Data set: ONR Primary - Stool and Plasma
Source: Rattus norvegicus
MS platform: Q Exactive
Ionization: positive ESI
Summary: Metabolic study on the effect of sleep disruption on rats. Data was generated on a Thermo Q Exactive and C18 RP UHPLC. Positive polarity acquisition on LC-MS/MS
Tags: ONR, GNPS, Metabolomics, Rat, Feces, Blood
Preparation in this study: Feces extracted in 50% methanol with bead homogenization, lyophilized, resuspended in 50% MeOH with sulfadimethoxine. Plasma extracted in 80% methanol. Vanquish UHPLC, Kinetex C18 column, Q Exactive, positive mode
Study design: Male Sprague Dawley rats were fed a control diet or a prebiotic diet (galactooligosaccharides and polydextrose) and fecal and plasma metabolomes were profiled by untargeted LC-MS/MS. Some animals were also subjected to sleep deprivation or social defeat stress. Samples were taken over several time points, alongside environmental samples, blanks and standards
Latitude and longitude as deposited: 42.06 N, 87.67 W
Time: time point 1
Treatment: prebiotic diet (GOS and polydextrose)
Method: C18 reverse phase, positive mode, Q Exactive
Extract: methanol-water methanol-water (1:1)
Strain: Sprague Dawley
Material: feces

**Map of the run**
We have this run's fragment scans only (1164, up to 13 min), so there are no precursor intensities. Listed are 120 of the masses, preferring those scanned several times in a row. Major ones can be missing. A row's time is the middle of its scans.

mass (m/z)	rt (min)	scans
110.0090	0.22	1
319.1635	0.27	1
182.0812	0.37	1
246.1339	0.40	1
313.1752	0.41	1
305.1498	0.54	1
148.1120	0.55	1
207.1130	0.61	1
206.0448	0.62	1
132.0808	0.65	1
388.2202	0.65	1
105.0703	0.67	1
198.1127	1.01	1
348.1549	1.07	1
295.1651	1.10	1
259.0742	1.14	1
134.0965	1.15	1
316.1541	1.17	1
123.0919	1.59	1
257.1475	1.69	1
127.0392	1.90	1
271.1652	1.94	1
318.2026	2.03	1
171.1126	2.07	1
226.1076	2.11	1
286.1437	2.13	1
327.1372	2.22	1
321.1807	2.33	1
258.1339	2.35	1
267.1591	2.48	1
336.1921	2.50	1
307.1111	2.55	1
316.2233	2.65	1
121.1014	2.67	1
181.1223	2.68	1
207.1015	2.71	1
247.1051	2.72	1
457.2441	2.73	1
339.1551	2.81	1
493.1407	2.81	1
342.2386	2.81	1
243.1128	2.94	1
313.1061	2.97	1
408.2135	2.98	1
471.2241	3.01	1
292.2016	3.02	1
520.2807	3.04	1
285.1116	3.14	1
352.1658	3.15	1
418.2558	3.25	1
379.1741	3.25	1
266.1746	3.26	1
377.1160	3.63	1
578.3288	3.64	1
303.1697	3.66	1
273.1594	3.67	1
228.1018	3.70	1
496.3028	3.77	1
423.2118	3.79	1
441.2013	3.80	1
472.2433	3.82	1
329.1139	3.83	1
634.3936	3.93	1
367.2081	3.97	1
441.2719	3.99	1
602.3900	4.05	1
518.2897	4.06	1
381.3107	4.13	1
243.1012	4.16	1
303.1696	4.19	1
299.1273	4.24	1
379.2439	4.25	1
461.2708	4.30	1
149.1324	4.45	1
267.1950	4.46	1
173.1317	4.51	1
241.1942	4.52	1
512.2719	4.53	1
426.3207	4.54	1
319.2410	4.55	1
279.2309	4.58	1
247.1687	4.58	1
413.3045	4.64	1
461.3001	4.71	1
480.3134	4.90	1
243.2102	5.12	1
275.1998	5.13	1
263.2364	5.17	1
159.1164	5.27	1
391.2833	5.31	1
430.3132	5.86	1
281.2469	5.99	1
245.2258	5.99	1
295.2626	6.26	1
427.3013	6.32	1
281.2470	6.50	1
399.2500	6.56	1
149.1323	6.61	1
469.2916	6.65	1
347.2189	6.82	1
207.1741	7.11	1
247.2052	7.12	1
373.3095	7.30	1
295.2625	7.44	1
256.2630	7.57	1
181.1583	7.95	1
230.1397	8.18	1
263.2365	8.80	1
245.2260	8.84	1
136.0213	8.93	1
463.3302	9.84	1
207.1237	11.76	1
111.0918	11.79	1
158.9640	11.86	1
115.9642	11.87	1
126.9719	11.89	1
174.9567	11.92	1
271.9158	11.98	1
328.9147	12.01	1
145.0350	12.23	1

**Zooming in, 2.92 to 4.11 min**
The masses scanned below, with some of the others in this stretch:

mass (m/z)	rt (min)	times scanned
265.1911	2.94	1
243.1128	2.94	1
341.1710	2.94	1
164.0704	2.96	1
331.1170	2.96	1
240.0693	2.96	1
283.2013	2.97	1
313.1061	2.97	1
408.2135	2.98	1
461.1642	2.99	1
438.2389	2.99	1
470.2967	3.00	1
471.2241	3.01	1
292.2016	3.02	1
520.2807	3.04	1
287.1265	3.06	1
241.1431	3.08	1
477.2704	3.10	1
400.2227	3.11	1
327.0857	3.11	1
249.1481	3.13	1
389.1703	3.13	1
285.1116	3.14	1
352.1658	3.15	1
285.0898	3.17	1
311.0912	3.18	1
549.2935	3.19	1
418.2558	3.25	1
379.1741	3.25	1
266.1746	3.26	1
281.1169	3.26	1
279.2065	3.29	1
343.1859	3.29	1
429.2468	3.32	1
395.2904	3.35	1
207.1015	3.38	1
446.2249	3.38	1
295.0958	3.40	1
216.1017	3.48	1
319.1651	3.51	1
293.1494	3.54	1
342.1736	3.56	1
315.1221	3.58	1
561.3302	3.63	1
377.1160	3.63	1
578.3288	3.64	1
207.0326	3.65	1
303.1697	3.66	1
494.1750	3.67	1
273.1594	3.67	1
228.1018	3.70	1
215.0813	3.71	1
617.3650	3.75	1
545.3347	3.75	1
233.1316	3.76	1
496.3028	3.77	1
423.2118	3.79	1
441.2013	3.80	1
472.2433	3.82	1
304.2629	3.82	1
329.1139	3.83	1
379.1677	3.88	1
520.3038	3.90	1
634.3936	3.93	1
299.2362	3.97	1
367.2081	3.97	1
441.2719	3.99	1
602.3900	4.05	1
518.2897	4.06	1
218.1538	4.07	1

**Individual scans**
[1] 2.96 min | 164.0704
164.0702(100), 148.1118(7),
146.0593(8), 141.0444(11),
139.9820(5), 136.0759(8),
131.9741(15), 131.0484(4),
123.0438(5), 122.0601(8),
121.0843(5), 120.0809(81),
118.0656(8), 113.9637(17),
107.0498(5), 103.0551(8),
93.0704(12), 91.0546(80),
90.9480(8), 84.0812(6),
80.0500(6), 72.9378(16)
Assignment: Ion formula C9H10NO2+; adduct and structure open.
Annotated peaks:
- 164.0702 C9H10NO2+ precursor
- 146.0593 C9H8NO+ (loss of H2O)
- 136.0759 C8H10NO+ (loss of CO)
- 123.0438 C7H7O2+ (loss of C2H3N)
- 122.0601 C7H8NO+ (loss of C2H2O)
- 120.0809 C8H10N+ (loss of CO2)
- 118.0656 C8H8N+ (loss of CH2O2)
- 107.0498 C7H7O+ (loss of C2H3NO)
- 103.0551 C8H7+ (loss of CH3NO2)
- 93.0704 C7H9+ (loss of C2HNO2)
- 91.0546 C7H7+ (loss of C2H3NO2)
- 80.0500 C5H6N+ (loss of C4H4O2)

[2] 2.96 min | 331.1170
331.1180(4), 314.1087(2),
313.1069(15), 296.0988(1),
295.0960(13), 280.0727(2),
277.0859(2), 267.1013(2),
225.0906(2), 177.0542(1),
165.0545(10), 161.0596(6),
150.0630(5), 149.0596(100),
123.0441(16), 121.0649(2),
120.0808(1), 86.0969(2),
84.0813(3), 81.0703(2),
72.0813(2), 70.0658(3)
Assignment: Likely formula C18H18O6 ([M+H]+, ion C18H19O6+). Likely class: Furanoid lignans.
Structure candidates for C18H18O6 [M+H]+, most likely first:
- 3,4-bis[(3,4-dihydroxyphenyl)methyl]oxolan-2-one, O=C1OCC(Cc2ccc(O)c(O)c2)C1Cc1ccc(O)c(O)c1 0.13
- O=C1OCC(Cc2cc(O)cc(O)c2)C1Cc1cc(O)cc(O)c1 (in silico) 0.06
- none of these 0.81
Annotated peaks:
- 331.1180 C18H19O6+ precursor
- 313.1069 C18H17O5+ (loss of H2O)
- 295.0960 C18H15O4+ (loss of 2 H2O)
- 165.0545 C9H9O3+
- 161.0596 C10H9O2+
- 149.0596 C9H9O2+
- 123.0441 C7H7O2+

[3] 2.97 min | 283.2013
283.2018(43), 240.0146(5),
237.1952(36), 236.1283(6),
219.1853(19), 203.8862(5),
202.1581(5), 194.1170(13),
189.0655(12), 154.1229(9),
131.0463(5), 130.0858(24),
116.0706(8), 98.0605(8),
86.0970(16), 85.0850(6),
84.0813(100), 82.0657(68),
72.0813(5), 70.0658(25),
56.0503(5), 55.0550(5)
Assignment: Ion formula C15H27N2O3+; adduct and structure open. Likely class: Carboxylic acids and derivatives.
Annotated peaks:
- 283.2018 C15H27N2O3+ precursor
- 219.1853 C14H23N2+ (loss of CH2O2 + H2O)
- 194.1170 C11H16NO2+ (loss of C4H11NO)
- 154.1229 C9H16NO+
- 130.0858 C6H12NO2+
- 116.0706 C5H10NO2+
- 98.0605 C5H8NO+
- 86.0970 C5H12N+
- 84.0813 C5H10N+
- 82.0657 C5H8N+
- 72.0813 C4H10N+
- 70.0658 C4H8N+
- 56.0503 C3H6N+
- 55.0550 C4H7+

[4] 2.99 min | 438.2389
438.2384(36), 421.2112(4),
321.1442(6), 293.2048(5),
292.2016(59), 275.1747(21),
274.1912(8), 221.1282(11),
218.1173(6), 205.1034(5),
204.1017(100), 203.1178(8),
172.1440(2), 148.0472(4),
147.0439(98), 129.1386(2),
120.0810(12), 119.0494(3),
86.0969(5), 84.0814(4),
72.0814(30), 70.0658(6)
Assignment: Tentative: Dicoumaroyl Spermidine (C25H31N3O4, [M+H]+), O=C(C=Cc1ccc(O)cc1)NCCCCNCCCNC(=O)C=Cc1ccc(O)cc1, or a close isomer. Belongs to Benzene and substituted derivatives.
Annotated peaks:
- 438.2384 C25H32N3O4+ precursor
- 421.2112 C25H29N2O4+ (loss of NH3)
- 292.2016 C16H26N3O2+
- 275.1747 C16H23N2O2+
- 274.1912 C16H24N3O+
- 221.1282 C12H17N2O2+
- 204.1017 C12H14NO2+
- 203.1178 C12H15N2O+
- 172.1440 C8H18N3O+
- 147.0439 C9H7O2+
- 129.1386 C7H17N2+
- 119.0494 C8H7O+
- 72.0814 C4H10N+

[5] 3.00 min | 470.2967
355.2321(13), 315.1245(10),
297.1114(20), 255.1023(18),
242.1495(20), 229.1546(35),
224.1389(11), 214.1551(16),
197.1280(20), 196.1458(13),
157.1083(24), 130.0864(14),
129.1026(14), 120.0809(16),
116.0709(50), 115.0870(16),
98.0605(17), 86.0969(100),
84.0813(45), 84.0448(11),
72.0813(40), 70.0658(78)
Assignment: Likely formula C22H39N5O6 ([M+H]+, ion C22H40N5O6+).
Structure candidates for C22H39N5O6 [M+H]+, most likely first:
- Gln-Leu-Leu-Pro, CC(C)CC(NC(=O)C(N)CCC(N)=O)C(=O)NC(CC(C)C)C(=O)N1CCCC1C(=O)O 0.08
- CCC(C)C(NC(=O)C(N)CCC(N)=O)C(=O)NC(CC(C)C)C(=O)N1CCCC1C(=O)O (in silico) 0.05
- none of these 0.87
Annotated peaks:
- 255.1023 C16H15O3+
- 242.1495 C11H20N3O3+
- 229.1546 C11H21N2O3+
- 224.1389 C11H18N3O2+
- 214.1551 C10H20N3O2+
- 197.1280 C10H17N2O2+
- 157.1083 C6H13N4O+
- 130.0864 C6H12NO2+
- 129.1026 C6H13N2O+
- 120.0809 C8H10N+
- 116.0709 C5H10NO2+
- 115.0870 C5H11N2O+
- 98.0605 C5H8NO+
- 86.0969 C5H12N+
- 84.0813 C5H10N+
- 84.0448 C4H6NO+
- 72.0813 C4H10N+
- 70.0658 C4H8N+

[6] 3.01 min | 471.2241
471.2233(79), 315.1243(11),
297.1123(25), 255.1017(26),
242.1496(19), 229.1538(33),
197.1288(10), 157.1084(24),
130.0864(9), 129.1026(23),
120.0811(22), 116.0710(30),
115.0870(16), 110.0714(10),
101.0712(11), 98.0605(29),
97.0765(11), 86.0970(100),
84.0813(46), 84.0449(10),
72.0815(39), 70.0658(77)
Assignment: Fragments with one fitting formula: 157.1084 C6H13N4O+, 130.0864 C6H12NO2+, 129.1026 C6H13N2O+, 120.0811 C8H10N+, 116.0710 C5H10NO2+, 115.0870 C5H11N2O+, 110.0714 C5H8N3+, 101.0712 C4H9N2O+, 98.0605 C5H8NO+, 97.0765 C5H9N2+, 86.0970 C5H12N+, 84.0813 C5H10N+, 84.0449 C4H6NO+, 72.0815 C4H10N+, 70.0658 C4H8N+. No formula scored well. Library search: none.

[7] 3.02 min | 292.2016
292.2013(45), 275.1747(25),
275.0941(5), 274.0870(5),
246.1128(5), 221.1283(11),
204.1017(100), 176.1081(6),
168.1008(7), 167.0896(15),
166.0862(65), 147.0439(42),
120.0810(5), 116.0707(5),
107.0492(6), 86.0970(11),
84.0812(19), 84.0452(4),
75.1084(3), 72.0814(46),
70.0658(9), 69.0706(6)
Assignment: Ion formula C16H26N3O2+; adduct and structure open.
Annotated peaks:
- 292.2013 C16H26N3O2+ precursor
- 275.1747 C16H23N2O2+ (loss of NH3)
- 221.1283 C12H17N2O2+ (loss of C4H9N)
- 204.1017 C12H14NO2+ (loss of C4H12N2)
- 176.1081 C11H14NO+
- 166.0862 C9H12NO2+
- 147.0439 C9H7O2+
- 120.0810 C8H10N+
- 116.0707 C5H10NO2+
- 107.0492 C7H7O+
- 86.0970 C5H12N+
- 84.0812 C5H10N+
- 72.0814 C4H10N+
- 70.0658 C4H8N+
- 69.0706 C5H9+

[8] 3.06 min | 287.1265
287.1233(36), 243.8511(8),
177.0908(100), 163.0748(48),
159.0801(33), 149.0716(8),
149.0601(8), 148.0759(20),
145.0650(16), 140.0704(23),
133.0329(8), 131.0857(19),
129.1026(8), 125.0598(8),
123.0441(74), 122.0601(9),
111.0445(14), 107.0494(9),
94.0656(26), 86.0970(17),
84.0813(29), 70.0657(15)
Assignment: Fragments with one fitting formula: 131.0857 C10H11+, 129.1026 C6H13N2O+, 125.0598 C7H9O2+, 123.0441 C7H7O2+, 122.0601 C7H8NO+, 111.0445 C6H7O2+, 107.0494 C7H7O+, 94.0656 C6H8N+, 86.0970 C5H12N+, 84.0813 C5H10N+, 70.0657 C4H8N+. No formula scored well. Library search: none.

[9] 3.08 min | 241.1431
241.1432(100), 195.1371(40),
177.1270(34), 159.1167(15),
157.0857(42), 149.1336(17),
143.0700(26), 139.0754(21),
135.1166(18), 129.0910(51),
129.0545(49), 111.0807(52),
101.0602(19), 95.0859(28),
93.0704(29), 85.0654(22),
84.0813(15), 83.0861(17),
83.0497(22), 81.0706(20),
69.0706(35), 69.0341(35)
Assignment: Formula C13H20O4 ([M+H]+), rings plus double bonds: 4. No structure assigned.
Annotated peaks:
- 241.1432 C13H21O4+ precursor
- 177.1270 C12H17O+ (loss of CH2O2 + H2O)
- 159.1167 C12H15+
- 157.0857 C8H13O3+ (loss of C5H8O)
- 149.1336 C11H17+ (loss of C2H4O4)
- 143.0700 C7H11O3+ (loss of C6H10O)
- 139.0754 C8H11O2+
- 135.1166 C10H15+
- 129.0910 C7H13O2+
- 129.0545 C6H9O3+
- 111.0807 C7H11O+
- 101.0602 C5H9O2+
- 95.0859 C7H11+
- 93.0704 C7H9+
- 85.0654 C5H9O+
- 83.0861 C6H11+
- 83.0497 C5H7O+
- 81.0706 C6H9+
- 69.0706 C5H9+
- 69.0341 C4H5O+

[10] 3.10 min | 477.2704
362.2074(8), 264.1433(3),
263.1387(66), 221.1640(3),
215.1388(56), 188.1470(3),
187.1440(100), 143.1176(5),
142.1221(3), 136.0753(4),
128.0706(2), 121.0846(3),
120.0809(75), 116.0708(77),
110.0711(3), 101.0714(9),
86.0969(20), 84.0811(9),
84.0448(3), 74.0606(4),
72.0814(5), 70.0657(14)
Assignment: Likely formula C24H36N4O6 ([M+H]+, ion C24H37N4O6+). Likely class: Polypeptides.
Structure candidates for C24H36N4O6 [M+H]+, most likely first:
- CCC(C)C(NC(=O)C(N)C(C)O)C(=O)NC(Cc1ccccc1)C(=O)N1CCCC1C(=O)O (in silico) 0.19
- CC(C)CC(NC(=O)C(N)C(C)O)C(=O)NC(Cc1ccccc1)C(=O)N1CCCC1C(=O)O (in silico) 0.03
- none of these 0.78
Annotated peaks:
- 362.2074 C19H28N3O4+
- 263.1387 C14H19N2O3+
- 215.1388 C10H19N2O3+
- 187.1440 C9H19N2O2+
- 143.1176 C7H15N2O+
- 120.0809 C8H10N+
- 116.0708 C5H10NO2+
- 101.0714 C4H9N2O+
- 86.0969 C5H12N+
- 84.0811 C5H10N+
- 72.0814 C4H10N+
- 70.0657 C4H8N+

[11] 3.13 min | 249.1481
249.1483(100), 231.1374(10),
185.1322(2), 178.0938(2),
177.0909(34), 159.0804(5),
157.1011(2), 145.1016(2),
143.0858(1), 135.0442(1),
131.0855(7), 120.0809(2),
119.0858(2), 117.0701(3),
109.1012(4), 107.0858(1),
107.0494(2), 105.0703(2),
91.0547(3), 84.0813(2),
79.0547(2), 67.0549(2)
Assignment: Ion formula C15H21O3+; adduct and structure open.
Annotated peaks:
- 249.1483 C15H21O3+ precursor
- 231.1374 C15H19O2+ (loss of H2O)
- 185.1322 C14H17+ (loss of CH2O2 + H2O)
- 177.0909 C11H13O2+ (loss of C4H8O)
- 159.0804 C11H11O+ (loss of C4H10O2)
- 157.1011 C12H13+ (loss of C3H8O3)
- 145.1016 C11H13+
- 143.0858 C11H11+
- 135.0442 C8H7O2+
- 131.0855 C10H11+
- 119.0858 C9H11+
- 117.0701 C9H9+
- 109.1012 C8H13+
- 107.0858 C8H11+
- 107.0494 C7H7O+
- 105.0703 C8H9+
- 91.0547 C7H7+
- 79.0547 C6H7+
- 67.0549 C5H7+

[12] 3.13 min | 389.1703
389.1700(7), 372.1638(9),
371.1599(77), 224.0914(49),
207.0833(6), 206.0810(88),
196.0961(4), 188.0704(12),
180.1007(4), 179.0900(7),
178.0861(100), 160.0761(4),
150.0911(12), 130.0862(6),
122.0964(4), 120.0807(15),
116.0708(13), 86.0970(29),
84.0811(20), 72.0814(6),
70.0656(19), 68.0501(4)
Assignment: Ion formula C20H25N2O6+; adduct and structure open. Likely class: Carboxylic acids and derivatives.
Annotated peaks:
- 389.1700 C20H25N2O6+ precursor
- 371.1599 C20H23N2O5+ (loss of H2O)
- 224.0914 C11H14NO4+
- 206.0810 C11H12NO3+
- 196.0961 C10H14NO3+
- 188.0704 C11H10NO2+
- 178.0861 C10H12NO2+
- 160.0761 C10H10NO+
- 150.0911 C9H12NO+
- 130.0862 C6H12NO2+
- 120.0807 C8H10N+
- 116.0708 C5H10NO2+
- 86.0970 C5H12N+
- 84.0811 C5H10N+
- 72.0814 C4H10N+
- 70.0656 C4H8N+

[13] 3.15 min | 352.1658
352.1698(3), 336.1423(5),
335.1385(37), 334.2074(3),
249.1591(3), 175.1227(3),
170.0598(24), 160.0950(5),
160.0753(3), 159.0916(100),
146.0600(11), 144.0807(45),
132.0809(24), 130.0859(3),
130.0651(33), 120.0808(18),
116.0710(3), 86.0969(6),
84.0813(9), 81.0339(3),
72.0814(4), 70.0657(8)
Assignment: Level 2: Trp-Phe | C20H21N3O3 | [M+H]+ | NC(Cc1c[nH]c2ccccc12)C(=O)NC(Cc1ccccc1)C(=O)O. Class: Carboxylic acids and derivatives.
Annotated peaks:
- 352.1698 C20H22N3O3+ precursor
- 335.1385 C20H19N2O3+ (loss of NH3)
- 170.0598 C11H8NO+
- 160.0753 C10H10NO+
- 159.0916 C10H11N2+ tryptophan immonium
- 146.0600 C9H8NO+
- 144.0807 C10H10N+
- 132.0809 C9H10N+ (*Cc1c[nH]c2ccccc12)
- 130.0651 C9H8N+ indolylmethyl (quinolinium)
- 120.0808 C8H10N+ phenylalanine immonium

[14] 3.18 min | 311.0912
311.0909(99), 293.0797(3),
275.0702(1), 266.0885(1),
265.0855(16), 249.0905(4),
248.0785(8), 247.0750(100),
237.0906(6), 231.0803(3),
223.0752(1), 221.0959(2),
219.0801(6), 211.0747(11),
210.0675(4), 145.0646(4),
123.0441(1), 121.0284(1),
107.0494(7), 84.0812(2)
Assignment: Likely formula C18H14O5 ([M+H]+, ion C18H15O5+).
Annotated peaks:
- 311.0909 C18H15O5+ precursor
- 265.0855 C17H13O3+ (loss of CH2O2)
- 249.0905 C17H13O2+ (loss of CH2O3)
- 247.0750 C17H11O2+ (loss of CH2O2 + H2O)
- 237.0906 C16H13O2+ (loss of C2H2O3)
- 219.0801 C16H11O+ (loss of C2H4O4)
- 211.0747 C14H11O2+
- 107.0494 C7H7O+

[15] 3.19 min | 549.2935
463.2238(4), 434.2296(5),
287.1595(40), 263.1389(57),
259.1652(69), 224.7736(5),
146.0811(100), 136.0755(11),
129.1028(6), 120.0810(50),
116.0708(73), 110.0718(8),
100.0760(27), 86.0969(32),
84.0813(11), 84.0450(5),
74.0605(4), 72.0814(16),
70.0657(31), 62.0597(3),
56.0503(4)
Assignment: Likely formula C27H40N4O8 ([M+H]+, ion C27H41N4O8+). Likely class: Carboxylic acids and derivatives.
Annotated peaks:
- 434.2296 C22H32N3O6+
- 287.1595 C13H23N2O5+
- 263.1389 C14H19N2O3+
- 259.1652 C12H23N2O4+
- 146.0811 C6H12NO3+
- 136.0755 C8H10NO+
- 129.1028 C6H13N2O+
- 120.0810 C8H10N+
- 116.0708 C5H10NO2+
- 110.0718 C5H8N3+
- 100.0760 C5H10NO+
- 86.0969 C5H12N+
- 84.0813 C5H10N+
- 84.0450 C4H6NO+
- 74.0605 C3H8NO+
- 72.0814 C4H10N+
- 70.0657 C4H8N+
- 56.0503 C3H6N+

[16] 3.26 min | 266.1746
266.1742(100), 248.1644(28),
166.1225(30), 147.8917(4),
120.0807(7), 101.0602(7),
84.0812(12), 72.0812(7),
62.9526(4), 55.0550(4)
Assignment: Ion formula C15H24NO3+; adduct and structure open.
Annotated peaks:
- 266.1742 C15H24NO3+ precursor
- 248.1644 C15H22NO2+ (loss of H2O)
- 166.1225 C10H16NO+
- 120.0807 C8H10N+
- 101.0602 C5H9O2+
- 84.0812 C5H10N+
- 72.0812 C4H10N+
- 55.0550 C4H7+

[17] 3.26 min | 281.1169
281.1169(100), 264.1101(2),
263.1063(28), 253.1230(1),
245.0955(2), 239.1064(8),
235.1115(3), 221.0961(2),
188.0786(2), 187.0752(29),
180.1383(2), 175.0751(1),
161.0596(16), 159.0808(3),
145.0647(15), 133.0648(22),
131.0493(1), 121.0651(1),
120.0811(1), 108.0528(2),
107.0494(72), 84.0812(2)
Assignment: Ion formula C18H17O3+; adduct and structure open.
Annotated peaks:
- 281.1169 C18H17O3+ precursor
- 263.1063 C18H15O2+ (loss of H2O)
- 239.1064 C16H15O2+ (loss of C2H2O)
- 235.1115 C17H15O+ (loss of CH2O2)
- 187.0752 C12H11O2+ (loss of C6H6O)
- 161.0596 C10H9O2+
- 159.0808 C11H11O+
- 145.0647 C10H9O+
- 133.0648 C9H9O+
- 107.0494 C7H7O+

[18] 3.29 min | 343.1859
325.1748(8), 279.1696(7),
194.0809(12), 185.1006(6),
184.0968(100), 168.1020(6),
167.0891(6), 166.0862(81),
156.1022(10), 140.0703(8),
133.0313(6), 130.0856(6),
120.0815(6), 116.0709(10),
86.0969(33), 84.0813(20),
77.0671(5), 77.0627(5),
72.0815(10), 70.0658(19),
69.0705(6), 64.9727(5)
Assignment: Likely formula C16H26N2O6 ([M+H]+, ion C16H27N2O6+).
Structure candidates for C16H26N2O6 [M+H]+, most likely first:
- CCC(C)C(NC(=O)C1CCCN1C(=O)CCCC(=O)O)C(=O)O (in silico) 0.10
- none of these 0.90
Annotated peaks:
- 279.1696 C15H23N2O3+ (loss of CH2O2 + H2O)
- 194.0809 C10H12NO3+
- 184.0968 C9H14NO3+
- 168.1020 C9H14NO2+
- 166.0862 C9H12NO2+
- 156.1022 C8H14NO2+
- 140.0703 C7H10NO2+
- 130.0856 C6H12NO2+
- 120.0815 C8H10N+
- 116.0709 C5H10NO2+
- 86.0969 C5H12N+
- 84.0813 C5H10N+
- 72.0815 C4H10N+
- 70.0658 C4H8N+
- 69.0705 C5H9+

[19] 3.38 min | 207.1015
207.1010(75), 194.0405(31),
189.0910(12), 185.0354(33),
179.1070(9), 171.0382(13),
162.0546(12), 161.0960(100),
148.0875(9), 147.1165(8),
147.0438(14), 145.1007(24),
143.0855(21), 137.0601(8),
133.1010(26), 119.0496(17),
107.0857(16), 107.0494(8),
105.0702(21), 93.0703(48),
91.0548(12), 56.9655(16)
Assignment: Ion formula C12H15O3+; adduct and structure open.
Structure candidates for C12H14O3 [M+H]+, most likely first:
- 3a,4,5,6,7,8,9,9a-octahydrobenzo[f][2]benzofuran-1,3-dione, O=C1OC(=O)C2CC3=C(CCCC3)CC12 0.07
- 8-oxatetracyclo[4.3.3.12,5.01,6]tridecane-7,9-dione, O=C1OC(=O)C23CCCC12C1CCC3C1 0.06
- 9-butylidene-8,10-dioxatricyclo[4.3.1.01,6]dec-4-en-7-one, CCCC=C1OC(=O)C23C=CCCC12O3 0.04
- 12-oxatricyclo[4.4.3.01,6]tridec-3-ene-11,13-dione, O=C1OC(=O)C23CC=CCC12CCCC3 0.03
- none of these 0.80
Annotated peaks:
- 207.1010 C12H15O3+ precursor
- 189.0910 C12H13O2+ (loss of H2O)
- 179.1070 C11H15O2+ (loss of CO)
- 161.0960 C11H13O+ (loss of CH2O2)
- 147.0438 C9H7O2+ (loss of C3H8O)
- 145.1007 C11H13+ (loss of CH2O3)
- 143.0855 C11H11+ (loss of CH2O2 + H2O)
- 137.0601 C8H9O2+ (loss of C4H6O)
- 133.1010 C10H13+ (loss of C2H2O3)
- 119.0496 C8H7O+ (loss of C4H8O2)
- 107.0857 C8H11+
- 107.0494 C7H7O+
- 105.0702 C8H9+
- 93.0703 C7H9+
- 91.0548 C7H7+

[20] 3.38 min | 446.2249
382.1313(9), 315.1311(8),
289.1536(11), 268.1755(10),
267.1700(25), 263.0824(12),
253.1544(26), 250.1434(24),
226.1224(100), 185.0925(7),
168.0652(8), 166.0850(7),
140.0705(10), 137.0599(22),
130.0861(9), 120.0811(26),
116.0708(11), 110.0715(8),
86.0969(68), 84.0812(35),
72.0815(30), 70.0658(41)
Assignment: Fragments with one fitting formula: 140.0705 C7H10NO2+, 130.0861 C6H12NO2+, 120.0811 C8H10N+, 116.0708 C5H10NO2+, 110.0715 C5H8N3+, 86.0969 C5H12N+, 84.0812 C5H10N+, 72.0815 C4H10N+, 70.0658 C4H8N+. No formula scored well. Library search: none.

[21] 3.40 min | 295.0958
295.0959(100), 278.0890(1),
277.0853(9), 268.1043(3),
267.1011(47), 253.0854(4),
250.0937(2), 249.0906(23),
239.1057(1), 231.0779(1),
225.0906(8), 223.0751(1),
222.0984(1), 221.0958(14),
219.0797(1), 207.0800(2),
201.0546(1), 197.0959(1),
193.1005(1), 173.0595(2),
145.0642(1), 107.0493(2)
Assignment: Ion formula C18H15O4+; adduct and structure open.
Annotated peaks:
- 295.0959 C18H15O4+ precursor
- 277.0853 C18H13O3+ (loss of H2O)
- 267.1011 C17H15O3+ (loss of CO)
- 253.0854 C16H13O3+ (loss of C2H2O)
- 249.0906 C17H13O2+ (loss of CH2O2)
- 225.0906 C15H13O2+ (loss of C3H2O2)
- 221.0958 C16H13O+ (loss of C2H2O3)
- 207.0800 C15H11O+ (loss of C3H4O3)
- 107.0493 C7H7O+

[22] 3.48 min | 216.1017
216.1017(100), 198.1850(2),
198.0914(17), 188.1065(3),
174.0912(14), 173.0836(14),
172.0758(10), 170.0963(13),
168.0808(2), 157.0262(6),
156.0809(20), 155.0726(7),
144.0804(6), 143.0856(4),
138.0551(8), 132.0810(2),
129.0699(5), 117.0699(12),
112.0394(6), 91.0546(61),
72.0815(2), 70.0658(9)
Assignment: Ion formula C13H14NO2+; adduct and structure open.
Annotated peaks:
- 216.1017 C13H14NO2+ precursor
- 198.0914 C13H12NO+ (loss of H2O)
- 188.1065 C12H14NO+ (loss of CO)
- 174.0912 C11H12NO+ (loss of C2H2O)
- 173.0836 C11H11NO+•
- 172.0758 C11H10NO+ (loss of C2H4O)
- 170.0963 C12H12N+ (loss of CH2O2)
- 156.0809 C11H10N+ (loss of C2H4O2)
- 155.0726 C11H9N+•
- 144.0804 C10H10N+ (loss of C3H4O2)
- 143.0856 C11H11+ (loss of C2H3NO2)
- 138.0551 C7H8NO2+ (loss of C6H6)
- 129.0699 C10H9+ (loss of C3H5NO2)
- 117.0699 C9H9+ (loss of C4H5NO2)
- 112.0394 C5H6NO2+
- 91.0546 C7H7+
- 70.0658 C4H8N+

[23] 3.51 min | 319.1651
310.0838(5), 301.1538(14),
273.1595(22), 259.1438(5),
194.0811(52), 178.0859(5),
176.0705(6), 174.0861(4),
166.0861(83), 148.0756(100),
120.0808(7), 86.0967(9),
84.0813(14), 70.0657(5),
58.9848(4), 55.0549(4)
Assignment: Likely formula C17H22N2O4 ([M+H]+, ion C17H23N2O4+).
Annotated peaks:
- 273.1595 C16H21N2O2+ (loss of CH2O2)
- 259.1438 C15H19N2O2+ (loss of C2H4O2)
- 194.0811 C10H12NO3+
- 178.0859 C10H12NO2+
- 176.0705 C10H10NO2+
- 166.0861 C9H12NO2+
- 148.0756 C9H10NO+
- 120.0808 C8H10N+
- 86.0967 C5H12N+
- 84.0813 C5H10N+
- 70.0657 C4H8N+

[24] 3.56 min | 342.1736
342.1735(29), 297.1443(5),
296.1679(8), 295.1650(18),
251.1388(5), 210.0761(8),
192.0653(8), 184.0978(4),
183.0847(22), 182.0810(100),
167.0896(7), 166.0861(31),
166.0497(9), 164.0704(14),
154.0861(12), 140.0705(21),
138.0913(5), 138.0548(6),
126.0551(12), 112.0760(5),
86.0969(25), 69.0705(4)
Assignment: Tentative formulas, best first: C17H28NO4S+ 0.74. Top candidate: [M+H]+ of C17H27NO4S. Assuming C17H28NO4S+: fragments: 210.0761 C10H12NO4+, 192.0653 C10H10NO3+, 184.0978 C9H14NO3+, 182.0810 C9H12NO3+, 166.0861 C9H12NO2+, 166.0497 C8H8NO3+, 164.0704 C9H10NO2+, 154.0861 C8H12NO2+, 140.0705 C7H10NO2+, 138.0913 C8H12NO+, 138.0548 C7H8NO2+, 126.0551 C6H8NO2+, 112.0760 C6H10NO+, 86.0969 C5H12N+, 69.0705 C5H9+. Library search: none.

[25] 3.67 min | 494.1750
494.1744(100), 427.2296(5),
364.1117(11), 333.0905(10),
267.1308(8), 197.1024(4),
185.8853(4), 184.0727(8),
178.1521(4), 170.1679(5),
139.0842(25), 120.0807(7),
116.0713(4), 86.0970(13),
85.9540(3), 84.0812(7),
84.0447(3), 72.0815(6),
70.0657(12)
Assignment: Fragments with one fitting formula: 120.0807 C8H10N+, 116.0713 C5H10NO2+, 86.0970 C5H12N+, 84.0812 C5H10N+, 84.0447 C4H6NO+, 72.0815 C4H10N+, 70.0657 C4H8N+. No formula scored well. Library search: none.

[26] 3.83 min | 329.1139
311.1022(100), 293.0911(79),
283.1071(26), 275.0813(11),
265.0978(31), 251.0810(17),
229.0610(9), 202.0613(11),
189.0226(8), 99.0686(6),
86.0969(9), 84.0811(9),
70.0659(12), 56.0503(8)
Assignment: Likely formula C17H16N2O5 ([M+H]+, ion C17H17N2O5+).
Annotated peaks:
- 311.1022 C17H15N2O4+ (loss of H2O)
- 283.1071 C16H15N2O3+ (loss of CH2O2)
- 275.0813 C17H11N2O2+ (loss of 3 H2O)
- 265.0978 C16H13N2O2+ (loss of CH2O2 + H2O)
- 251.0810 C15H11N2O2+ (loss of C2H6O3)
- 229.0610 C12H9N2O3+
- 84.0811 C5H10N+
- 70.0659 C4H8N+
- 56.0503 C3H6N+

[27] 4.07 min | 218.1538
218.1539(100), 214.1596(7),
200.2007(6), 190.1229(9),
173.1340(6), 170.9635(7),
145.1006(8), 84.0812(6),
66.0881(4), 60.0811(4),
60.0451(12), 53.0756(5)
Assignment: Best ion formula, uncertain: C14H20NO+.
Annotated peaks:
- 218.1539 C14H20NO+ precursor
- 190.1229 C12H16NO+ (loss of C2H4)
- 145.1006 C11H13+ (loss of C3H7NO)
- 84.0812 C5H10N+
- 60.0811 C3H10N+
- 60.0451 C2H6NO+

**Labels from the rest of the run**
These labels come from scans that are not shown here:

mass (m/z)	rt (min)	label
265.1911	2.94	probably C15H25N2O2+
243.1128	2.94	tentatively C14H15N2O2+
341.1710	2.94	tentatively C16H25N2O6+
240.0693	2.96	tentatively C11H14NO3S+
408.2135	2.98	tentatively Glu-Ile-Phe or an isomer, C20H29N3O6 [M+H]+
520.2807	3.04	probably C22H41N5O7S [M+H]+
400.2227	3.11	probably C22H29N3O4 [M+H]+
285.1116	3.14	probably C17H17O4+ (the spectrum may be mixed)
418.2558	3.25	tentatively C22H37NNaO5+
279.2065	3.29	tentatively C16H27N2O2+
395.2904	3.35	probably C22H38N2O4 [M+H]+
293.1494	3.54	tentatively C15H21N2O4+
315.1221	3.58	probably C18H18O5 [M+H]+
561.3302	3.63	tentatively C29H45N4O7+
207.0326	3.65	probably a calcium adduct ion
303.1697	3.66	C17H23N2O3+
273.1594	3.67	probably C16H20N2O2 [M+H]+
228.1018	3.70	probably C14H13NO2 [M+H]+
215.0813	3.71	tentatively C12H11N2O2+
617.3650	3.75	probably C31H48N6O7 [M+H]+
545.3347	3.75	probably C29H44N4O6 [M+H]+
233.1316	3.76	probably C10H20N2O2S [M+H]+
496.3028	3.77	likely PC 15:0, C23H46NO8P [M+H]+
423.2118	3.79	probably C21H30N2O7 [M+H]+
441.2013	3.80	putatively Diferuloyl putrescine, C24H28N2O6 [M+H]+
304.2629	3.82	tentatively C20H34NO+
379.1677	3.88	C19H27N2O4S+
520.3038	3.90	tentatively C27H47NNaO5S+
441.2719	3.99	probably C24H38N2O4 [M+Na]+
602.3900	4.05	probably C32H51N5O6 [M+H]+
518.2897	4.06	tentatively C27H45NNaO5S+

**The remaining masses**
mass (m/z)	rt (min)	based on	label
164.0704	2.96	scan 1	C9H10NO2+
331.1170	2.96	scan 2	probably C18H18O6 [M+H]+
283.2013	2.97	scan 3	C15H27N2O3+
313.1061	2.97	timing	probably [M+H-H2O]+ of the molecule that gives 331.1170 (C18H18O6)
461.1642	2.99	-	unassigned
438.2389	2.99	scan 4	tentatively Dicoumaroyl Spermidine or an isomer, C25H31N3O4 [M+H]+
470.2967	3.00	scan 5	probably C22H39N5O6 [M+H]+
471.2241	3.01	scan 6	unassigned
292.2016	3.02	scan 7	C16H26N3O2+
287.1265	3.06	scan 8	unassigned
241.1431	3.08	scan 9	probably C13H20O4 [M+H]+
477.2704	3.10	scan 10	probably C24H36N4O6 [M+H]+
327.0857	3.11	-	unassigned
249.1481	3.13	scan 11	C15H21O3+
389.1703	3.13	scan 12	C20H25N2O6+
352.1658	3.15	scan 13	putatively Trp-Phe, C20H21N3O3 [M+H]+
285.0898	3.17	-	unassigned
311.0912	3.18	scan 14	probably C18H14O5 [M+H]+
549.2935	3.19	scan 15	probably C27H40N4O8 [M+H]+
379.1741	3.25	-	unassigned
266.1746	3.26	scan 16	C15H24NO3+
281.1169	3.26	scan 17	C18H17O3+
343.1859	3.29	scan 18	probably C16H26N2O6 [M+H]+
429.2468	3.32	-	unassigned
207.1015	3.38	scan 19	C12H15O3+
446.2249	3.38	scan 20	unassigned
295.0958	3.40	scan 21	C18H15O4+
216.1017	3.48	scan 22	C13H14NO2+
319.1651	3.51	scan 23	probably C17H22N2O4 [M+H]+
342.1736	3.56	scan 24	unassigned
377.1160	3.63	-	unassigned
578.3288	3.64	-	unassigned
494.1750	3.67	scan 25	unassigned
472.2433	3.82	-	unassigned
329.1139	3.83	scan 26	probably C17H16N2O5 [M+H]+
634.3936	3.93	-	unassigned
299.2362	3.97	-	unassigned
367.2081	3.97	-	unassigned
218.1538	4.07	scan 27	tentatively C14H20NO+

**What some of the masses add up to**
- At 2.96 min, 2 masses probably come from one molecule, C18H18O6: 331.1170 [M+H]+ and 313.1061 [M+H-H2O]+.